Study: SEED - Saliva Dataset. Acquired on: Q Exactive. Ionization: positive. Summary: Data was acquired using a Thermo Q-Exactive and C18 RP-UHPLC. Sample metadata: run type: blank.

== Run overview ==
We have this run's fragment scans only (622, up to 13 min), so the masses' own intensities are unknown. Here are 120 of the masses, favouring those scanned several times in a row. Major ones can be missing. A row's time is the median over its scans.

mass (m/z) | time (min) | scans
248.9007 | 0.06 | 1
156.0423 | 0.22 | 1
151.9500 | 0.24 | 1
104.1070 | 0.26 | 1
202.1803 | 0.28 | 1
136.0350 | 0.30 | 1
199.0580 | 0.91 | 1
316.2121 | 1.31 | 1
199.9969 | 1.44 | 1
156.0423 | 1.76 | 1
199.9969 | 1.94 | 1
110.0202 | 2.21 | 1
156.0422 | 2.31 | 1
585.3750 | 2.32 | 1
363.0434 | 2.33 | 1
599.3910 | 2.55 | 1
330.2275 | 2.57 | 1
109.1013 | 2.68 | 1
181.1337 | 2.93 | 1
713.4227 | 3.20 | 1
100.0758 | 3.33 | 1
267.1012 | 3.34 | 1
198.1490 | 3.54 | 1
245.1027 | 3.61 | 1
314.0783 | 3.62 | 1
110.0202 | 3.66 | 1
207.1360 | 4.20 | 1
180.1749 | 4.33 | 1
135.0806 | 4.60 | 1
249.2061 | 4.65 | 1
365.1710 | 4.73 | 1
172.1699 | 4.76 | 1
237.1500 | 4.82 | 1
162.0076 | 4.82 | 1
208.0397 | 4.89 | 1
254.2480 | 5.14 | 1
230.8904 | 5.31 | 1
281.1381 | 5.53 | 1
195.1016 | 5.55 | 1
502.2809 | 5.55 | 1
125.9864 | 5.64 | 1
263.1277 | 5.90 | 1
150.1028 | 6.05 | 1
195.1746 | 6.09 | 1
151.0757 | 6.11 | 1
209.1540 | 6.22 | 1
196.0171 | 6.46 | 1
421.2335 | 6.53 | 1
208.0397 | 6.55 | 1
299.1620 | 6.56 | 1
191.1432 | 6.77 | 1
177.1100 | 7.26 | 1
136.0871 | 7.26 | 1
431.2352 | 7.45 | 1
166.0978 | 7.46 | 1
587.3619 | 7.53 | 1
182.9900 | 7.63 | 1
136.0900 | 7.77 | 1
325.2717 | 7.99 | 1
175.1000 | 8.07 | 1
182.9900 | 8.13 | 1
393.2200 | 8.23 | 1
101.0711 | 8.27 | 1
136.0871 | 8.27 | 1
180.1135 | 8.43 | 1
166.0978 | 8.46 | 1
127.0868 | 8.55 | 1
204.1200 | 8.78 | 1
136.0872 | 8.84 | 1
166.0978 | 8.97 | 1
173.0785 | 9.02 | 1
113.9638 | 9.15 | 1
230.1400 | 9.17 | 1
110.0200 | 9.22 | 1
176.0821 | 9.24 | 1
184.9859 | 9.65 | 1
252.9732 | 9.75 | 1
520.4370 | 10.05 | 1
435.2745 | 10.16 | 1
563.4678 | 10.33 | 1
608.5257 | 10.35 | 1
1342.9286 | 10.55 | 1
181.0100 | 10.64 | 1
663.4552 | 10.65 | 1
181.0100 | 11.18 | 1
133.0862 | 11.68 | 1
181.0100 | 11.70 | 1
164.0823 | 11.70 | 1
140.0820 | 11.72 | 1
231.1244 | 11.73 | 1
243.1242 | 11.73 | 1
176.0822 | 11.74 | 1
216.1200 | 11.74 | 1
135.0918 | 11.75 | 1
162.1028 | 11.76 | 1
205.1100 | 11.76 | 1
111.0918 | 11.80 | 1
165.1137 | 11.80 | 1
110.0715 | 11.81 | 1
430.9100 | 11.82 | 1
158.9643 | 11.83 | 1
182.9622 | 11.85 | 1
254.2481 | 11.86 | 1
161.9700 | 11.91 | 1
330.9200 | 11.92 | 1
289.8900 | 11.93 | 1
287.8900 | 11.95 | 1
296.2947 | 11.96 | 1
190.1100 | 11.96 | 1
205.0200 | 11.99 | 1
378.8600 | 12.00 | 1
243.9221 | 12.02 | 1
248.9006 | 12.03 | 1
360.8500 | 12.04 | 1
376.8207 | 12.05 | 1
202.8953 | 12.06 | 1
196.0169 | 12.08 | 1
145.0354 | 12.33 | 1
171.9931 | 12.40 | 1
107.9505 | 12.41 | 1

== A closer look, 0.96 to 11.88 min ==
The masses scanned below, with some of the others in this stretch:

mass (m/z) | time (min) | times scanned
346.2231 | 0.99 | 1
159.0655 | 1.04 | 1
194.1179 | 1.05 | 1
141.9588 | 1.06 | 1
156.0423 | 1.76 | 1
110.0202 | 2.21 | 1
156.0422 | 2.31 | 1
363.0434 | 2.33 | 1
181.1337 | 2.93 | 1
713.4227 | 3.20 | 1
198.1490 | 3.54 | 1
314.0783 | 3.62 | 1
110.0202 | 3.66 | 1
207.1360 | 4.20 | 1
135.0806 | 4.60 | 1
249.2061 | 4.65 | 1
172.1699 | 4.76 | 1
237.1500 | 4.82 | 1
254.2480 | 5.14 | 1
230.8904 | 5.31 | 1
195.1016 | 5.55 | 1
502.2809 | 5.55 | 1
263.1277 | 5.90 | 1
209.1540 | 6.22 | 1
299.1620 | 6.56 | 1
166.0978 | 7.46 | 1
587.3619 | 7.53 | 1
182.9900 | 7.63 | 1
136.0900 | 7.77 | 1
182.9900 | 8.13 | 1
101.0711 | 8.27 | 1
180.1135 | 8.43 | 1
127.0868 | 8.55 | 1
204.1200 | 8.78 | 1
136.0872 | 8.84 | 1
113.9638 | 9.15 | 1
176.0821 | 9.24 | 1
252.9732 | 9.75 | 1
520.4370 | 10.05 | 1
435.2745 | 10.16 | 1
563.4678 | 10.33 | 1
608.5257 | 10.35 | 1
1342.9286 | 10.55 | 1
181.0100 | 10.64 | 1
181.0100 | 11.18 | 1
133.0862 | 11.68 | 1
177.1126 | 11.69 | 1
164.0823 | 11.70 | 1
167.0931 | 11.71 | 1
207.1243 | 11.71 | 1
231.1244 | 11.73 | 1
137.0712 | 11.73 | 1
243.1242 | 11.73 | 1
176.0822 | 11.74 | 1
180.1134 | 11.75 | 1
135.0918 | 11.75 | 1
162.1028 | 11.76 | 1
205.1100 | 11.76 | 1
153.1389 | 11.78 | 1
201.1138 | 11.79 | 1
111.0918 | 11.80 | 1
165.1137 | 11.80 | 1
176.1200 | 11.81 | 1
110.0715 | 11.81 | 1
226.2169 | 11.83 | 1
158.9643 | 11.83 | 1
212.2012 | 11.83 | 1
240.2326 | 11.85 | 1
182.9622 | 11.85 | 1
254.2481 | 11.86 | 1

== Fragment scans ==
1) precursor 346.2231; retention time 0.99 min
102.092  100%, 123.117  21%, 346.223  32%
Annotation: Tentative composition C17H32NO6+. A better scan would help confirm this.
Assigned peaks:
102.092: C5H12NO+
123.117: C9H15+
346.223: C17H32NO6+ (precursor)

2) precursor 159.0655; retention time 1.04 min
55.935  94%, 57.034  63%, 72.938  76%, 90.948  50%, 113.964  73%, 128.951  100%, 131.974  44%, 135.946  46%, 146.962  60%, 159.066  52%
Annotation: Tentative composition C7H11O4+. A better scan would help confirm this. Some main peaks are unassigned, so the spectrum may be mixed.

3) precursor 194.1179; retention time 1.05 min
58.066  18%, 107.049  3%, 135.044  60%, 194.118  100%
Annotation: [M]+ of C11H16NO2; best candidate, uncertain: (4-carboxyphenyl)methyl-trimethylazanium, C[N+](C)(C)Cc1ccc(C(=O)O)cc1.
Assigned peaks:
58.066: C3H8N+ (C8H8O2 lost)
107.049: C7H7O+ (C4H9NO lost)
135.044: C8H7O2+ (C3H9N lost)
194.118: C11H16NO2+ (precursor)
Structure candidates for C11H16NO2 [M]+, most likely first:
0.58 (4-carboxyphenyl)methyl-trimethylazanium, C[N+](C)(C)Cc1ccc(C(=O)O)cc1
0.06 (3-carboxyphenyl)methyl-trimethylazanium, C[N+](C)(C)Cc1cccc(C(=O)O)c1
0.36 something else

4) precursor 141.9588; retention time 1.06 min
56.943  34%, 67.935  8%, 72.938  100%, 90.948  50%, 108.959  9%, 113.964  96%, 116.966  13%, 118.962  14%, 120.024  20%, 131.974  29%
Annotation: Likely inorganic or metal-containing ion.

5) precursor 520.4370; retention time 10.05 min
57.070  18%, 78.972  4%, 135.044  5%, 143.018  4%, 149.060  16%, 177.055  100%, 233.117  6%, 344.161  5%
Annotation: C32H58NO4+; most likely C32H54O4 as [M+NH4]+. No structure assigned.
Assigned peaks:
57.070: C4H9+
135.044: C8H7O2+
149.060: C9H9O2+
177.055: C10H9O3+
233.117: C14H17O3+

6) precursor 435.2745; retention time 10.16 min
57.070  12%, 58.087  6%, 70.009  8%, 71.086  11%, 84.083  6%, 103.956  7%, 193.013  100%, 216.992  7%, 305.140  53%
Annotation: C25H39O6+; most likely C25H38O6 as [M+H]+. No structure assigned. Class: Benzene and substituted derivatives.
Assigned peaks:
57.070: C4H9+
71.086: C5H11+
193.013: C9H5O5+
305.140: C17H21O5+ (C8H18O lost)
Structure candidates for C25H38O6 [M+H]+, most likely first:
0.10 2,5-bis(2-ethylhexoxycarbonyl)benzoic acid, CCCCC(CC)COC(=O)c1ccc(C(=O)OCC(CC)CCCC)c(C(=O)O)c1
0.06 2,4-Di-(2-ethylhexyl) trimellitate, CCCCC(CC)COC(=O)c1ccc(C(=O)O)c(C(=O)OCC(CC)CCCC)c1
0.06 3,4-bis(2-ethylhexoxycarbonyl)benzoic acid, CCCCC(CC)COC(=O)c1ccc(C(=O)O)cc1C(=O)OCC(CC)CCCC
0.04 2,5-bis(octoxycarbonyl)benzoic acid, CCCCCCCCOC(=O)c1ccc(C(=O)OCCCCCCCC)c(C(=O)O)c1
0.74 something else

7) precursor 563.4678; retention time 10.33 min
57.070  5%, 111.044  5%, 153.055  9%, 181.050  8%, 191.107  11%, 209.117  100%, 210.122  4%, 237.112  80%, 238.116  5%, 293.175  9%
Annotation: Ion formula C35H63O5+; adduct and structure open.
Assigned peaks:
57.070: C4H9+
111.044: C6H7O2+
153.055: C8H9O3+
181.050: C9H9O4+
191.107: C12H15O2+
209.117: C12H17O3+
237.112: C13H17O4+
293.175: C17H25O4+

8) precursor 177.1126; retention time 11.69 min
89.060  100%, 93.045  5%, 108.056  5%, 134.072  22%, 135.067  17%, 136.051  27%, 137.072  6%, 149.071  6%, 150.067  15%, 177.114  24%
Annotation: Ion formula C8H17O4+; adduct and structure open.
Assigned peaks:
89.060: C4H9O2+ (C4H8O2 lost)
177.114: C8H17O4+ (precursor)

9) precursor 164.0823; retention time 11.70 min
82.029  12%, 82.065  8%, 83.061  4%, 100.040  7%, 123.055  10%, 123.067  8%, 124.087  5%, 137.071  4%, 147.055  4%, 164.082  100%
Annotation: Ion formula C8H10N3O+; adduct and structure open.
Assigned peaks:
82.029: C4H4NO+ (C4H6N2 lost)
82.065: C5H8N+ (C3H2N2O lost)
83.061: C4H7N2+ (C4H3NO lost)
123.055: C6H7N2O+ (C2H3N lost)
137.071: C7H9N2O+ (HCN lost)
147.055: C8H7N2O+ (NH3 lost)
164.082: C8H10N3O+ (precursor)

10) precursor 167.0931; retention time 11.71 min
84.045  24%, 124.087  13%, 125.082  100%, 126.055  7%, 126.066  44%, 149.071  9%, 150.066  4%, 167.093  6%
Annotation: Ion formula C7H11N4O+; adduct and structure open. Class: Organonitrogen compounds.
Assigned peaks:
84.045: C4H6NO+ (C3H5N3 lost)
124.087: C6H10N3+ (HNCO lost)
125.082: C5H9N4+ (C2H2O lost)
126.066: C5H8N3O+ (C2H3N lost)
150.066: C7H8N3O+ (NH3 lost)
167.093: C7H11N4O+ (precursor)

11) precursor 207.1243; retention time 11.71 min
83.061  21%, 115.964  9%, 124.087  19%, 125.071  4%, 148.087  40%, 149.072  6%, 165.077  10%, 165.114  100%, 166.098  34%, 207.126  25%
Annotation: Ion formula C10H15N4O+; adduct and structure open.
Assigned peaks:
83.061: C4H7N2+ (C6H8N2O lost)
124.087: C6H10N3+ (C4H5NO lost)
125.071: C6H9N2O+ (C4H6N2 lost)
148.087: C8H10N3+ (C2H5NO lost)
149.072: C8H9N2O+ (C2H6N2 lost)
165.077: C7H9N4O+ (C3H6 lost)
165.114: C8H13N4+ (C2H2O lost)
166.098: C8H12N3O+ (C2H3N lost)
207.126: C10H15N4O+ (precursor)

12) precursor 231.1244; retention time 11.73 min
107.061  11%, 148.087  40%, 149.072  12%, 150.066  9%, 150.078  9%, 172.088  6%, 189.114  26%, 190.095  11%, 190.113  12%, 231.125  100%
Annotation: C12H15N4O+; most likely C12H14N4O as [M+H]+. No structure assigned.
Assigned peaks:
107.061: C6H7N2+ (C6H8N2O lost)
148.087: C8H10N3+ (C4H5NO lost)
149.072: C8H9N2O+ (C4H6N2 lost)
150.066: C7H8N3O+ (C5H7N lost)
150.078: C8H10N2O+•
172.088: C10H10N3+ (C2H5NO lost)
189.114: C10H13N4+ (C2H2O lost)
231.125: C12H15N4O+ (precursor)

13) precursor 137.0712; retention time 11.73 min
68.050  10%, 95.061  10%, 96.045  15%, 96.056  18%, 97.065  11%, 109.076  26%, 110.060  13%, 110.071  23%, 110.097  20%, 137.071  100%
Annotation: Ion formula C7H9N2O+; adduct and structure open.
Assigned peaks:
68.050: C4H6N+ (C3H3NO lost)
95.061: C5H7N2+ (C2H2O lost)
96.045: C5H6NO+ (C2H3N lost)
97.065: C6H9O+ (CN2 lost)
109.076: C6H9N2+ (CO lost)
110.060: C6H8NO+ (HCN lost)
137.071: C7H9N2O+ (precursor)

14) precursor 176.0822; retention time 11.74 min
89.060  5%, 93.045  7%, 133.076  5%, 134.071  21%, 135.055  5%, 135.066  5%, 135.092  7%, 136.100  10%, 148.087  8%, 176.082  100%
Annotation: Ion formula C9H10N3O+; adduct and structure open.
Assigned peaks:
93.045: C5H5N2+ (C4H5NO lost)
133.076: C8H9N2+ (HNCO lost)
134.071: C7H8N3+ (C2H2O lost)
135.055: C7H7N2O+ (C2H3N lost)
148.087: C8H10N3+ (CO lost)
176.082: C9H10N3O+ (precursor)

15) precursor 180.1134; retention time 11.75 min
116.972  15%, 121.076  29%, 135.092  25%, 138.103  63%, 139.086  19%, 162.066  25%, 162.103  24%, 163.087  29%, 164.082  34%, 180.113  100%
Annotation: Ion formula C9H14N3O+; adduct and structure open.
Assigned peaks:
121.076: C7H9N2+ (C2H5NO lost)
135.092: C8H11N2+ (CH3NO lost)
138.103: C7H12N3+ (C2H2O lost)
139.086: C7H11N2O+ (C2H3N lost)
162.103: C9H12N3+ (H2O lost)
163.087: C9H11N2O+ (NH3 lost)
164.082: C8H10N3O+ (CH4 lost)
180.113: C9H14N3O+ (precursor)

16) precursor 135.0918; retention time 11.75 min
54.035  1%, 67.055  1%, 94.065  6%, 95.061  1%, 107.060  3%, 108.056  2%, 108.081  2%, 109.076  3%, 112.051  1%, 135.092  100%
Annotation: Ion formula C8H11N2+; adduct and structure open.
Assigned peaks:
54.035: C3H4N+ (C5H7N lost)
67.055: C5H7+ (C3H4N2 lost)
94.065: C6H8N+ (C2H3N lost)
95.061: C5H7N2+ (C3H4 lost)
107.060: C6H7N2+ (C2H4 lost)
108.081: C7H10N+ (HCN lost)
109.076: C6H9N2+ (C2H2 lost)
135.092: C8H11N2+ (precursor)

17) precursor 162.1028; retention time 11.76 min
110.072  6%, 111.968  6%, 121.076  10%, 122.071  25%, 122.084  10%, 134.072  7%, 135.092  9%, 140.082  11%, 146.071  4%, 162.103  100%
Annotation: Ion formula C9H12N3+; adduct and structure open.
Assigned peaks:
110.072: C5H8N3+ (C4H4 lost)
121.076: C7H9N2+ (C2H3N lost)
122.071: C6H8N3+ (C3H4 lost)
122.084: C7H10N2+•
134.072: C7H8N3+ (C2H4 lost)
135.092: C8H11N2+ (HCN lost)
146.071: C8H8N3+ (CH4 lost)
162.103: C9H12N3+ (precursor)

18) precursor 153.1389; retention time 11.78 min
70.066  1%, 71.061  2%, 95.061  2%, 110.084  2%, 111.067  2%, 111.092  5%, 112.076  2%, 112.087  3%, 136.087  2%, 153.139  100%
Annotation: Ion formula C9H17N2+; adduct and structure open.
Assigned peaks:
70.066: C4H8N+ (C5H9N lost)
71.061: C3H7N2+ (C6H10 lost)
95.061: C5H7N2+ (C4H10 lost)
111.092: C6H11N2+ (C3H6 lost)
153.139: C9H17N2+ (precursor)

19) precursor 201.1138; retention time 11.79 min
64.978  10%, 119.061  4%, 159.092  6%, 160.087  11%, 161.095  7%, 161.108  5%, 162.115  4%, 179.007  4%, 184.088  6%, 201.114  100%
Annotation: Ion formula C11H13N4+; adduct and structure open.
Assigned peaks:
119.061: C7H7N2+ (C4H6N2 lost)
159.092: C10H11N2+ (CH2N2 lost)
160.087: C9H10N3+ (C2H3N lost)
161.095: C9H11N3+•
161.108: C10H13N2+ (CN2 lost)
184.088: C11H10N3+ (NH3 lost)
201.114: C11H13N4+ (precursor)

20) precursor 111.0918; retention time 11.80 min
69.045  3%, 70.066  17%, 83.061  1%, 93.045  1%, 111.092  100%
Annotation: Ion formula C6H11N2+; adduct and structure open.
Assigned peaks:
69.045: C3H5N2+ (C3H6 lost)
70.066: C4H8N+ (C2H3N lost)
83.061: C4H7N2+ (C2H4 lost)
111.092: C6H11N2+ (precursor)

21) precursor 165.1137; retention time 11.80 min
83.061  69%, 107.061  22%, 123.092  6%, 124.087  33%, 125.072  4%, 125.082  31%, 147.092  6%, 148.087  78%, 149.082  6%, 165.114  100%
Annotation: Ion formula C8H13N4+; adduct and structure open.
Assigned peaks:
83.061: C4H7N2+ (C4H6N2 lost)
107.061: C6H7N2+ (C2H6N2 lost)
123.092: C7H11N2+ (CH2N2 lost)
124.087: C6H10N3+ (C2H3N lost)
125.082: C5H9N4+ (C3H4 lost)
148.087: C8H10N3+ (NH3 lost)
149.082: C7H9N4+ (CH4 lost)
165.114: C8H13N4+ (precursor)

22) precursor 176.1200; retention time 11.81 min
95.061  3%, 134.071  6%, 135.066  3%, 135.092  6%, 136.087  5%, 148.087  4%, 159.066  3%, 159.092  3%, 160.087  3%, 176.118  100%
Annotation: Ion formula C10H14N3+; adduct and structure open.
Assigned peaks:
95.061: C5H7N2+ (C5H7N lost)
134.071: C7H8N3+ (C3H6 lost)
135.092: C8H11N2+ (C2H3N lost)
136.087: C7H10N3+ (C3H4 lost)
148.087: C8H10N3+ (C2H4 lost)
159.092: C10H11N2+ (NH3 lost)
160.087: C9H10N3+ (CH4 lost)
176.118: C10H14N3+ (precursor)

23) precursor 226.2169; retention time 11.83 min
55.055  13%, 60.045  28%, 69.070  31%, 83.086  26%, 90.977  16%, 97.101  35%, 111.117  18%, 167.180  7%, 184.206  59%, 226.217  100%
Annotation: Ion formula C14H28NO+; adduct and structure open.
Assigned peaks:
55.055: C4H7+ (C10H21NO lost)
60.045: C2H6NO+ (C12H22 lost)
69.070: C5H9+ (C9H19NO lost)
83.086: C6H11+ (C8H17NO lost)
97.101: C7H13+ (C7H15NO lost)
111.117: C8H15+ (C6H13NO lost)
167.180: C12H23+ (C2H5NO lost)
184.206: C12H26N+ (C2H2O lost)
226.217: C14H28NO+ (precursor)

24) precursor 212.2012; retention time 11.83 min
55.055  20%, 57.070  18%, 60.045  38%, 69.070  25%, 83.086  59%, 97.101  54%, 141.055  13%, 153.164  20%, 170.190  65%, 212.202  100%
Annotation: Ion formula C13H26NO+; adduct and structure open.
Assigned peaks:
55.055: C4H7+ (C9H19NO lost)
57.070: C4H9+ (C9H17NO lost)
60.045: C2H6NO+ (C11H20 lost)
69.070: C5H9+ (C8H17NO lost)
83.086: C6H11+ (C7H15NO lost)
97.101: C7H13+ (C6H13NO lost)
153.164: C11H21+ (C2H5NO lost)
170.190: C11H24N+ (C2H2O lost)
212.202: C13H26NO+ (precursor)

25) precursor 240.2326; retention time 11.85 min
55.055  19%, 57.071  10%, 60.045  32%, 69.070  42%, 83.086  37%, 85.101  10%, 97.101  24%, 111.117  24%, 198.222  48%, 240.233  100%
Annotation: Ion formula C15H30NO+; adduct and structure open.
Assigned peaks:
55.055: C4H7+ (C11H23NO lost)
57.071: C4H9+ (C11H21NO lost)
60.045: C2H6NO+ (C13H24 lost)
69.070: C5H9+ (C10H21NO lost)
83.086: C6H11+ (C9H19NO lost)
85.101: C6H13+ (C9H17NO lost)
97.101: C7H13+ (C8H17NO lost)
111.117: C8H15+ (C7H15NO lost)
198.222: C13H28N+ (C2H2O lost)
240.233: C15H30NO+ (precursor)

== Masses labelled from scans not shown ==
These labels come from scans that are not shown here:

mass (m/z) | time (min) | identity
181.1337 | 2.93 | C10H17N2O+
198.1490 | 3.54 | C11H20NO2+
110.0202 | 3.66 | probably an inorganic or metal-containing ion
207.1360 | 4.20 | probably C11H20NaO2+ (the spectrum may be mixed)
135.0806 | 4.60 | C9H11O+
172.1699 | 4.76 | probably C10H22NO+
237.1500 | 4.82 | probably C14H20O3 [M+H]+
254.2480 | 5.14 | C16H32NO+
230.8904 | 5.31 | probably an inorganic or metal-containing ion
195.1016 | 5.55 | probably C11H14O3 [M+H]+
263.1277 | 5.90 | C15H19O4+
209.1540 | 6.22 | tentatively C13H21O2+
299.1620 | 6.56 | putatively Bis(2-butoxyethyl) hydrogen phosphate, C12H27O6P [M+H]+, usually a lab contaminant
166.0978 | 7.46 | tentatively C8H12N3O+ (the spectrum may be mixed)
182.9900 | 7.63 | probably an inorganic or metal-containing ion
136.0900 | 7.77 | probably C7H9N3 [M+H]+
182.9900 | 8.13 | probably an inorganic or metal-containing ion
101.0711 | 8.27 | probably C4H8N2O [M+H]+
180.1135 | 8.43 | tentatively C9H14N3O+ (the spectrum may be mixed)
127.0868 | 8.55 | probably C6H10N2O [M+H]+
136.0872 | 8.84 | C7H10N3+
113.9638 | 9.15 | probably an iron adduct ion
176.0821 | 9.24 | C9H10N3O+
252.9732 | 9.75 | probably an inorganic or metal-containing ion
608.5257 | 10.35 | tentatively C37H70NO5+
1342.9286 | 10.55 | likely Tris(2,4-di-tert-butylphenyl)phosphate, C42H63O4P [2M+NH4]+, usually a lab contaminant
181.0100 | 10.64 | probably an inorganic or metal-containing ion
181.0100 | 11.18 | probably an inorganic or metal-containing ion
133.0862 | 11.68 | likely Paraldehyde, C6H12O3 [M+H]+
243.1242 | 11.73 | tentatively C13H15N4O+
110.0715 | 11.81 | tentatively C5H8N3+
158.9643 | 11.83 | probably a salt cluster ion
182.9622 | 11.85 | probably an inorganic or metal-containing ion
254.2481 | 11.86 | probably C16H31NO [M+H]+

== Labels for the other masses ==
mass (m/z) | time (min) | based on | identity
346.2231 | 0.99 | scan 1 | tentatively C17H32NO6+
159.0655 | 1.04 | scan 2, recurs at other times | tentatively C7H11O4+ (the spectrum may be mixed) (perhaps background, or a peak's tail)
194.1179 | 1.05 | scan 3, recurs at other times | tentatively (4-carboxyphenyl)methyl-trimethylazanium, C11H16NO2 [M]+, usually a lab contaminant (perhaps background, or a peak's tail)
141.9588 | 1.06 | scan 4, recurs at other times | probably an inorganic or metal-containing ion (perhaps background, or a peak's tail)
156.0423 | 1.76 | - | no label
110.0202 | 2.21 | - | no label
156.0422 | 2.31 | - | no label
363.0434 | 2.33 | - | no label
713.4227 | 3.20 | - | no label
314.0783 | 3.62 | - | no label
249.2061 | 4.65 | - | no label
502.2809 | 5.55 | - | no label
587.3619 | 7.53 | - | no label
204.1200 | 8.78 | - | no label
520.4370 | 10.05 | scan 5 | probably C32H54O4 [M+NH4]+
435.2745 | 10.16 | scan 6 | probably C25H38O6 [M+H]+
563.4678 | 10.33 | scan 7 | C35H63O5+
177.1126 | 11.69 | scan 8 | C8H17O4+
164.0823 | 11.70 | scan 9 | C8H10N3O+
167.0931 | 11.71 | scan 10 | C7H11N4O+
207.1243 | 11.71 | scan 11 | C10H15N4O+
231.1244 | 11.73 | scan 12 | probably C12H14N4O [M+H]+
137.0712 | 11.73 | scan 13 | C7H9N2O+
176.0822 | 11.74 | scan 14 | C9H10N3O+
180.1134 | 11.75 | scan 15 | C9H14N3O+
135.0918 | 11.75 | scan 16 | C8H11N2+
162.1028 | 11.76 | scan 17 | C9H12N3+
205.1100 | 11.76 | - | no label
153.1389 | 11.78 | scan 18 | C9H17N2+
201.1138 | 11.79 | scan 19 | C11H13N4+
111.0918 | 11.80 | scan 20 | C6H11N2+
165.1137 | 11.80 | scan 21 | C8H13N4+
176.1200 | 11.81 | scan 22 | C10H14N3+
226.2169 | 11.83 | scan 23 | C14H28NO+
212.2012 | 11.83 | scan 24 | C13H26NO+
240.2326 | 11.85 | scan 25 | C15H30NO+